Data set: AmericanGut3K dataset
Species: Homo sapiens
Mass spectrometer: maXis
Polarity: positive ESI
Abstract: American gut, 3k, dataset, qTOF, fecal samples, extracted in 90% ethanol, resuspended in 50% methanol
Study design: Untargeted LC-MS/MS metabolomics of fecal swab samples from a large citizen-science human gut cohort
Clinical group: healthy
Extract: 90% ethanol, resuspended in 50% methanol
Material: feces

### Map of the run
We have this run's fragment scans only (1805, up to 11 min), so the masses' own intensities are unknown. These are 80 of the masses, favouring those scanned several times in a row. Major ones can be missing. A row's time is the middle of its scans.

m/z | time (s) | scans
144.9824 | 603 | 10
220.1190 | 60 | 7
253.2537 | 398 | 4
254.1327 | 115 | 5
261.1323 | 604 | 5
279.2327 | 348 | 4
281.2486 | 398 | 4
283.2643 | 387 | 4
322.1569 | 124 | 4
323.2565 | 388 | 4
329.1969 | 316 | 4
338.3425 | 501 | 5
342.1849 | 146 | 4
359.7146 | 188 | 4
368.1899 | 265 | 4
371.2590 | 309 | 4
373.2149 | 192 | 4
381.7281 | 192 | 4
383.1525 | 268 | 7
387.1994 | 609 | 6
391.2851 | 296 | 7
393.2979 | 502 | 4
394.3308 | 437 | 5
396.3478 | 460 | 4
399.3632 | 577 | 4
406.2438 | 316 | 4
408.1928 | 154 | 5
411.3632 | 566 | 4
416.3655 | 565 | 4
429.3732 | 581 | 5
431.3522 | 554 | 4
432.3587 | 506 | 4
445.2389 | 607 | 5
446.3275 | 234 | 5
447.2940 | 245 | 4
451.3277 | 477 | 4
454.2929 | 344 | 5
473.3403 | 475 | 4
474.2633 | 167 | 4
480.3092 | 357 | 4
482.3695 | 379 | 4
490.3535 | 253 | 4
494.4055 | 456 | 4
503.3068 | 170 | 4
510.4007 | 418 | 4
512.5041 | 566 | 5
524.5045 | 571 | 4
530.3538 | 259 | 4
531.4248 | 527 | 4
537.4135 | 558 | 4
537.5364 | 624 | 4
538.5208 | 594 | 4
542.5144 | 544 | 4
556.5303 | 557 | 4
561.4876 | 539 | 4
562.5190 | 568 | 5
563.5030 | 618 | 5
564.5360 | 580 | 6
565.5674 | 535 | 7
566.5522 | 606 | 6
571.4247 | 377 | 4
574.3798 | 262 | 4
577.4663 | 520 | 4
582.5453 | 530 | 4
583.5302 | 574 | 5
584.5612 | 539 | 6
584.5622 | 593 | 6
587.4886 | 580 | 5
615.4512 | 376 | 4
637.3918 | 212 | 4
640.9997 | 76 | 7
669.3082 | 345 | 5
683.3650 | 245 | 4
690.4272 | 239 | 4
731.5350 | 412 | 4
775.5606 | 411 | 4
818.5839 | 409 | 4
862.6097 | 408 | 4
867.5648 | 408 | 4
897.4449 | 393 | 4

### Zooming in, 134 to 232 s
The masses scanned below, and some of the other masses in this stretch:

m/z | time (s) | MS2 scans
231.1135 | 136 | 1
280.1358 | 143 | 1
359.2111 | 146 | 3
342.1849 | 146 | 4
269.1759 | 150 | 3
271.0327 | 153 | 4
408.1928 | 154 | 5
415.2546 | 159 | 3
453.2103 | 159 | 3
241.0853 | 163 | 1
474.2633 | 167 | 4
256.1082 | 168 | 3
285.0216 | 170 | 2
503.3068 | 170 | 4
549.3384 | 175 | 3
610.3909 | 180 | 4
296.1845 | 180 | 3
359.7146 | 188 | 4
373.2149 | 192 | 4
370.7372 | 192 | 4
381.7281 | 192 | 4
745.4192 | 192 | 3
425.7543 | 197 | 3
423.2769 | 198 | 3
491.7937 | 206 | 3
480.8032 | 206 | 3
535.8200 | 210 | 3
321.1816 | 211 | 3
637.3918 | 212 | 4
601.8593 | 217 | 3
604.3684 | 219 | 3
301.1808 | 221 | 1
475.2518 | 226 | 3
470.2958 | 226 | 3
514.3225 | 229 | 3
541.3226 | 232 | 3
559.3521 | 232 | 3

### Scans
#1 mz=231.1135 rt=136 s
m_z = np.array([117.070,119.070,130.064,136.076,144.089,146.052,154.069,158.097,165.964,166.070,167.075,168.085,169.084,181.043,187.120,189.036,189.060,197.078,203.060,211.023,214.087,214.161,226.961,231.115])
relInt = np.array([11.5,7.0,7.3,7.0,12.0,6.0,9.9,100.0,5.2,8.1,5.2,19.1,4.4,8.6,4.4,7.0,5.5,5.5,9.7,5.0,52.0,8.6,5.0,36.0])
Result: Ion C13H15N2O2+, likely [M+H]+ of C13H14N2O2; structure open. Confidence 0.91.
Ranked candidates for C13H14N2O2 [M+H]+:
Tetrahydroharman-3-carboxylic acid, CC1NC(C(=O)O)Cc2c1[nH]c1ccccc21 (37%)
not listed (63%)
Annotated peaks:
117.070 = C9H9+
136.076 = C8H10NO+ (C5H5NO lost)
158.097 = C11H12N+ (C2H3NO2 lost)
214.087 = C13H12NO2+ (NH3 lost)
231.115 = C13H15N2O2+ precursor

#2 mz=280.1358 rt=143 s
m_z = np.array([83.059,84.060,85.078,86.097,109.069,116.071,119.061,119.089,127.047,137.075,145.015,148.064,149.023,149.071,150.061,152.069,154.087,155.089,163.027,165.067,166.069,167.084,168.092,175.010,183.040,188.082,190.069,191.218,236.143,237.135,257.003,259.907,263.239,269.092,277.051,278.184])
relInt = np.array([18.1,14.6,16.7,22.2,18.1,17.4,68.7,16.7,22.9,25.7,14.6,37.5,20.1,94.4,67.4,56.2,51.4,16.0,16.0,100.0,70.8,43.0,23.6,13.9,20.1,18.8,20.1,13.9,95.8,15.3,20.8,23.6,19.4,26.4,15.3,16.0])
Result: By mass alone: 116.071 C5H10NO2+, 86.097 C5H12N+. Often a marker: 86.097 (leucine or isoleucine immonium); isomers are possible.

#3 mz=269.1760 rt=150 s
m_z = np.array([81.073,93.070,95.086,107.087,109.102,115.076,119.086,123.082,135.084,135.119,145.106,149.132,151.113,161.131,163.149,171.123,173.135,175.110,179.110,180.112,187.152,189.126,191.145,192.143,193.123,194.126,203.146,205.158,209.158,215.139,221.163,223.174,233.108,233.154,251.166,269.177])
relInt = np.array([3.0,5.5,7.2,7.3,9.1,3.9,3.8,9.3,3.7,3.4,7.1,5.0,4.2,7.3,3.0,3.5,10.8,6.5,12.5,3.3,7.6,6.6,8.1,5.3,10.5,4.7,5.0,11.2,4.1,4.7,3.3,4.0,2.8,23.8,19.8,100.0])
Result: The ion is C15H25O4+. Confidence 1.00.
Annotated peaks:
93.070 = C7H9+
95.086 = C7H11+
107.087 = C8H11+
109.102 = C8H13+
115.076 = C6H11O2+
119.086 = C9H11+
123.082 = C8H11O+
149.132 = C11H17+
151.113 = C10H15O+
163.149 = C12H19+
173.135 = C13H17+
191.145 = C13H19O+ (C2H6O3 lost)
193.123 = C12H17O2+ (C3H8O2 lost)
233.154 = C15H21O2+ (2 H2O lost)
251.166 = C15H23O3+ (H2O lost)
269.177 = C15H25O4+ precursor

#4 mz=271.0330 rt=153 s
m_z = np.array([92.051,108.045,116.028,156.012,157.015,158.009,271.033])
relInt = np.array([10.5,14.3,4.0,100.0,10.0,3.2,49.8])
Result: sulfamethizole, C9H10N4O2S2, [M+H]+, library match (level 2). SMILES Cc1nnc(NS(=O)(=O)c2ccc(N)cc2)s1. Compound class: Benzenoids / Benzene and substituted derivatives.
Annotated peaks:
92.051 = C6H6N+
108.045 = C6H6NO+
116.028 = C3H6N3S+
156.012 = C6H6NO2S+
158.009 = C6H8NS2+
271.033 = C9H11N4O2S2+ precursor

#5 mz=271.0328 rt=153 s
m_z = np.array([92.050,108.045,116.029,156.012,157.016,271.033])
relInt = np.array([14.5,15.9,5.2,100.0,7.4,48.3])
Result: Neutral formula C9H10N4O2S2 ([M+H]+); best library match sulfamethizole, SMILES S(=O)(=O)(Nc1nnc(C)s1)c1ccc(N)cc1. Compound class: Benzene and substituted derivatives.
Annotated peaks:
92.050 = C6H6N+
108.045 = C6H6NO+
156.012 = C6H6NO2S+
271.033 = C9H11N4O2S2+ precursor

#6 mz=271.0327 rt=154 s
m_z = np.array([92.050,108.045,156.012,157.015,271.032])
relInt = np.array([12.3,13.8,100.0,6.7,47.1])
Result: Putatively sulfamethizole (C9H10N4O2S2, [M+H]+): Cc1nnc(NS(=O)(=O)c2ccc(N)cc2)s1. (Benzenoids > Benzene and substituted derivatives).
Annotated peaks:
92.050 = C6H6N+
108.045 = C6H6NO+
156.012 = C6H6NO2S+
271.032 = C9H11N4O2S2+ precursor

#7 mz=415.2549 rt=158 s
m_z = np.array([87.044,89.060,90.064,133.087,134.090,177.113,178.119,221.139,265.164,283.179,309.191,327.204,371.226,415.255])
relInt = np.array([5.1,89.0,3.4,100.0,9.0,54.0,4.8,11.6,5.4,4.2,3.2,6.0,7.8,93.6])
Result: Neutral formula C18H38O10 ([M+H]+); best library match Nonaethylene glycol, SMILES OCCOCCOCCOCCOCCOCCOCCOCCOCCO. Belongs to Organic oxygen compounds > Organooxygen compounds.
Annotated peaks:
87.044 = C4H7O2+
89.060 = C4H9O2+
177.113 = C8H17O4+
221.139 = C10H21O5+
309.191 = C14H29O7+
327.204 = C14H31O8+ (C4H8O2 lost)
415.255 = C18H39O10+ precursor

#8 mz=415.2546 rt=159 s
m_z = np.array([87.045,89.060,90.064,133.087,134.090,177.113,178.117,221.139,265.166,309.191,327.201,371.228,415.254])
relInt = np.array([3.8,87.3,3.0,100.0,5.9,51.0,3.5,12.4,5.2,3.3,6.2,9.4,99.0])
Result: Level 2: Nonaethylene glycol | C18H38O10 | [M+H]+ | OCCOCCOCCOCCOCCOCCOCCOCCOCCO. Compound class: Organooxygen compounds.
Annotated peaks:
87.045 = C4H7O2+
89.060 = C4H9O2+
177.113 = C8H17O4+
221.139 = C10H21O5+
265.166 = C12H25O6+
309.191 = C14H29O7+
327.201 = C14H31O8+ (C4H8O2 lost)
371.228 = C16H35O9+ (C2H4O lost)
415.254 = C18H39O10+ precursor

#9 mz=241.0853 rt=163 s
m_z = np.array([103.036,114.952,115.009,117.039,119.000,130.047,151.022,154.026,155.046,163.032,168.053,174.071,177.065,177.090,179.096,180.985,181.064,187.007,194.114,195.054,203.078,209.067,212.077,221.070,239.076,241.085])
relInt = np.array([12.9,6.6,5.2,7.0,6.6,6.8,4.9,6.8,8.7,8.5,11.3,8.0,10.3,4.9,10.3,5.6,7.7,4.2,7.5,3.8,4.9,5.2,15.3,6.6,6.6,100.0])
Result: Mass differences fit C2H4O2 to 181.064.

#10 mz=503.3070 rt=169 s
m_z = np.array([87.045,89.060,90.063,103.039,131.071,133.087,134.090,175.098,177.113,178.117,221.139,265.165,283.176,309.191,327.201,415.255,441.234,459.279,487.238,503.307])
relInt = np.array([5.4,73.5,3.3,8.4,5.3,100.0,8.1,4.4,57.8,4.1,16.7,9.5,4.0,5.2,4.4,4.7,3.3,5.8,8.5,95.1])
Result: [M+H]+, C22H46O12, OCCOCCOCCOCCOCCOCCOCCOCCOCCOCCOCCO, undecaethylene glycol [level 2]. Class: Organic oxygen compounds / Organooxygen compounds.
Annotated peaks:
87.045 = C4H7O2+
89.060 = C4H9O2+
131.071 = C6H11O3+
175.098 = C8H15O4+
177.113 = C8H17O4+
221.139 = C10H21O5+
265.165 = C12H25O6+
283.176 = C12H27O7+
327.201 = C14H31O8+
503.307 = C22H47O12+ precursor

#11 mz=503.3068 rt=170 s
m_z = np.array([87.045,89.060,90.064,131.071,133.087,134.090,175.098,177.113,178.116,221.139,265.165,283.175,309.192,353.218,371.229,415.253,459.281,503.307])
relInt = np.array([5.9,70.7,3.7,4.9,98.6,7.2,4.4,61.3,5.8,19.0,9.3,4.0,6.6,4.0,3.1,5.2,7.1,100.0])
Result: undecaethylene glycol, C22H46O12, [M+H]+, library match (level 2). SMILES OCCOCCOCCOCCOCCOCCOCCOCCOCCOCCOCCO Stereochemistry is not determined. (Organooxygen compounds).
Annotated peaks:
87.045 = C4H7O2+
89.060 = C4H9O2+
131.071 = C6H11O3+
175.098 = C8H15O4+
177.113 = C8H17O4+
221.139 = C10H21O5+
265.165 = C12H25O6+
283.175 = C12H27O7+
459.281 = C20H43O11+ (C2H4O lost)
503.307 = C22H47O12+ precursor

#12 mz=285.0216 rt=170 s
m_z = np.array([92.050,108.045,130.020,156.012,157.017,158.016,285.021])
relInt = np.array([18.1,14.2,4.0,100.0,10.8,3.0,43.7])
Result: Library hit: Sulfachloropyridazine; C10H9ClN4O2S; [M+H]+; Nc1ccc(S(=O)(=O)Nc2ccc(Cl)nn2)cc1. Could also be Sulfaclozine (Nc1ccc(S(=O)(=O)Nc2cncc(Cl)n2)cc1). Compound class: Benzene and substituted derivatives.
Annotated peaks:
92.050 = C6H6N+
108.045 = C6H6NO+
156.012 = C6H6NO2S+
285.021 = C10H10ClN4O2S+ precursor

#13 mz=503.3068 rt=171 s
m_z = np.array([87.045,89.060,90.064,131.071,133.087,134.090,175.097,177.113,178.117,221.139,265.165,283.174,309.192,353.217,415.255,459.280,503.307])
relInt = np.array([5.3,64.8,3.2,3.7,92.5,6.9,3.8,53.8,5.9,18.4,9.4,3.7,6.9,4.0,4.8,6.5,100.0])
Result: Putatively undecaethylene glycol (C22H46O12, [M+H]+): OCCOCCOCCOCCOCCOCCOCCOCCOCCOCCOCCO. Compound class: Organooxygen compounds.
Annotated peaks:
87.045 = C4H7O2+
89.060 = C4H9O2+
131.071 = C6H11O3+
175.097 = C8H15O4+
177.113 = C8H17O4+
221.139 = C10H21O5+
265.165 = C12H25O6+
503.307 = C22H47O12+ precursor

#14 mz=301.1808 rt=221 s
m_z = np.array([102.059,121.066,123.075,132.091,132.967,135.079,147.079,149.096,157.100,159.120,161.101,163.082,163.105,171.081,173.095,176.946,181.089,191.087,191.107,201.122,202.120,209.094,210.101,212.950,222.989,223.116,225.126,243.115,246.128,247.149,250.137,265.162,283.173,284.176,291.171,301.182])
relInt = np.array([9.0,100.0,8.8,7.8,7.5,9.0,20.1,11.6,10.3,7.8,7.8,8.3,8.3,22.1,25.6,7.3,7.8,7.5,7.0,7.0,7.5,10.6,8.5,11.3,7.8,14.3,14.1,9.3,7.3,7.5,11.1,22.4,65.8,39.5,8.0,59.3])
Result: The ion is C19H25O3+.

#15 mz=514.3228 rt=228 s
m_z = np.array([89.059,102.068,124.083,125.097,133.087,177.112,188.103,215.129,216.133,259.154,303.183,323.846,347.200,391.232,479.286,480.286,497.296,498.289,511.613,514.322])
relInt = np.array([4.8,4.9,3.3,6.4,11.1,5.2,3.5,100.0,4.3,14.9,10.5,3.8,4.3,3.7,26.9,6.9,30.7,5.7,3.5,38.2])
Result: Ion C23H48NO11+, likely [M+NH4]+ of C23H44O11; structure open. Confidence 0.91.
Ranked candidates for C23H44O11 [M+NH4]+:
O=C(O)CCCCCCCC(=O)OCCOCCOCCOCCOCCOCCOCCO (in silico) (20%)
not listed (80%)
Annotated peaks:
125.097 = C8H13O+
177.112 = C8H17O4+
215.129 = C11H19O4+
259.154 = C13H23O5+
479.286 = C23H43O10+ (H2O + NH3 lost)
480.286 = C22H42NO10+
497.296 = C23H45O11+ (NH3 lost)
514.322 = C23H48NO11+ precursor

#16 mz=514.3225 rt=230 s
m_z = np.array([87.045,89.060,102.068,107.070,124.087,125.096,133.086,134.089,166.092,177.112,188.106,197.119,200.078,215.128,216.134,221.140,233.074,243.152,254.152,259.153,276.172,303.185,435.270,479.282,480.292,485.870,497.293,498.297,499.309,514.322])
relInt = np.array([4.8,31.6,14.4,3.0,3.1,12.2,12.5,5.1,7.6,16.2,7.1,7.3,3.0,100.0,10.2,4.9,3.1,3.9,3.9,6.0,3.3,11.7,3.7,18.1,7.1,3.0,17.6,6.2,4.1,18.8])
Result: Ion C23H48NO11+, likely [M+NH4]+ of C23H44O11; structure open. Confidence 0.91.
Ranked candidates for C23H44O11 [M+NH4]+:
O=C(O)CCCCCCCC(=O)OCCOCCOCCOCCOCCOCCOCCO (in silico) (20%)
not listed (80%)
Annotated peaks:
87.045 = C4H7O2+
89.060 = C4H9O2+
125.096 = C8H13O+
177.112 = C8H17O4+
197.119 = C11H17O3+
215.128 = C11H19O4+
221.140 = C10H21O5+
514.322 = C23H48NO11+ precursor

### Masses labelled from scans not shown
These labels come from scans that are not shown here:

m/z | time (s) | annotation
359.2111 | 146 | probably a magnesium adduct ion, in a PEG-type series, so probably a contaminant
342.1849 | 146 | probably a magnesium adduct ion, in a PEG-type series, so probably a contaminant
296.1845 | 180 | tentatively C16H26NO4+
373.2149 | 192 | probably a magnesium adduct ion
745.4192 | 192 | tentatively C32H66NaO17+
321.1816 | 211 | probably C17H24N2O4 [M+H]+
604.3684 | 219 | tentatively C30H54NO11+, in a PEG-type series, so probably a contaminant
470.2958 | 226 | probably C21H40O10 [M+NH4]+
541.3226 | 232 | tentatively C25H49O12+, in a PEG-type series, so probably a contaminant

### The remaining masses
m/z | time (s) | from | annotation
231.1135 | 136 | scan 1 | probably C13H14N2O2 [M+H]+
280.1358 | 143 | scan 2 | unlabelled
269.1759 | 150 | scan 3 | C15H25O4+
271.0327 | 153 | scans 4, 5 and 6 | putatively sulfamethizole, C9H10N4O2S2 [M+H]+, often an added standard
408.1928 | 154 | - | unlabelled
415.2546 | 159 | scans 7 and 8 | putatively Nonaethylene glycol, C18H38O10 [M+H]+, usually a lab contaminant
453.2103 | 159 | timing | probably [M+K]+ of the molecule that gives 415.2546 (putatively Nonaethylene glycol), usually a lab contaminant
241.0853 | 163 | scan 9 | unlabelled
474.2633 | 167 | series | likely a PEG-type polymer or detergent, in a series 44.026 Da apart in neutral mass
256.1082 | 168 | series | likely a PEG-type polymer or detergent, in a series 44.026 Da apart in neutral mass
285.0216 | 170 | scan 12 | putatively Sulfachloropyridazine or an isomer, C10H9ClN4O2S [M+H]+, often an added standard
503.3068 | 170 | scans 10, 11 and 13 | putatively undecaethylene glycol, C22H46O12 [M+H]+, usually a lab contaminant
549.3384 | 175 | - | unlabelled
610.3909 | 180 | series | likely a PEG-type polymer or detergent, in a series 44.026 Da apart in neutral mass
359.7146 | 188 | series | likely a PEG-type polymer or detergent, in a series 44.026 Da apart in neutral mass
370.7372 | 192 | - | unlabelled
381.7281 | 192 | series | likely a PEG-type polymer or detergent, in a series 44.026 Da apart in neutral mass
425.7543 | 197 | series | likely a PEG-type polymer or detergent, in a series 44.026 Da apart in neutral mass
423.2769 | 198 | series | likely a PEG-type polymer or detergent, in a series 44.026 Da apart in neutral mass
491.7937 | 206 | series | likely a PEG-type polymer or detergent, in a series 44.026 Da apart in neutral mass
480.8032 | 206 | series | likely a PEG-type polymer or detergent, in a series 44.026 Da apart in neutral mass
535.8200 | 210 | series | likely a PEG-type polymer or detergent, in a series 44.026 Da apart in neutral mass
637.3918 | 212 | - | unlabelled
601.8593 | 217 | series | likely a PEG-type polymer or detergent, in a series 44.026 Da apart in neutral mass
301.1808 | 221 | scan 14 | probably C19H25O3+
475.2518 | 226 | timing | probably [M+Na]+ of the molecule that gives 470.2958 (C21H40O10)
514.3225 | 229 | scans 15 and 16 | probably C23H44O11 [M+NH4]+
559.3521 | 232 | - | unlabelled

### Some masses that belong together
- At 159 s, 2 masses probably come from one molecule, putatively Nonaethylene glycol (C18H38O10), usually a lab contaminant: 415.2546 [M+H]+ and 453.2103 [M+K]+.
- At 226 s, 2 masses probably come from one molecule, C21H40O10: 470.2958 [M+NH4]+ and 475.2518 [M+Na]+.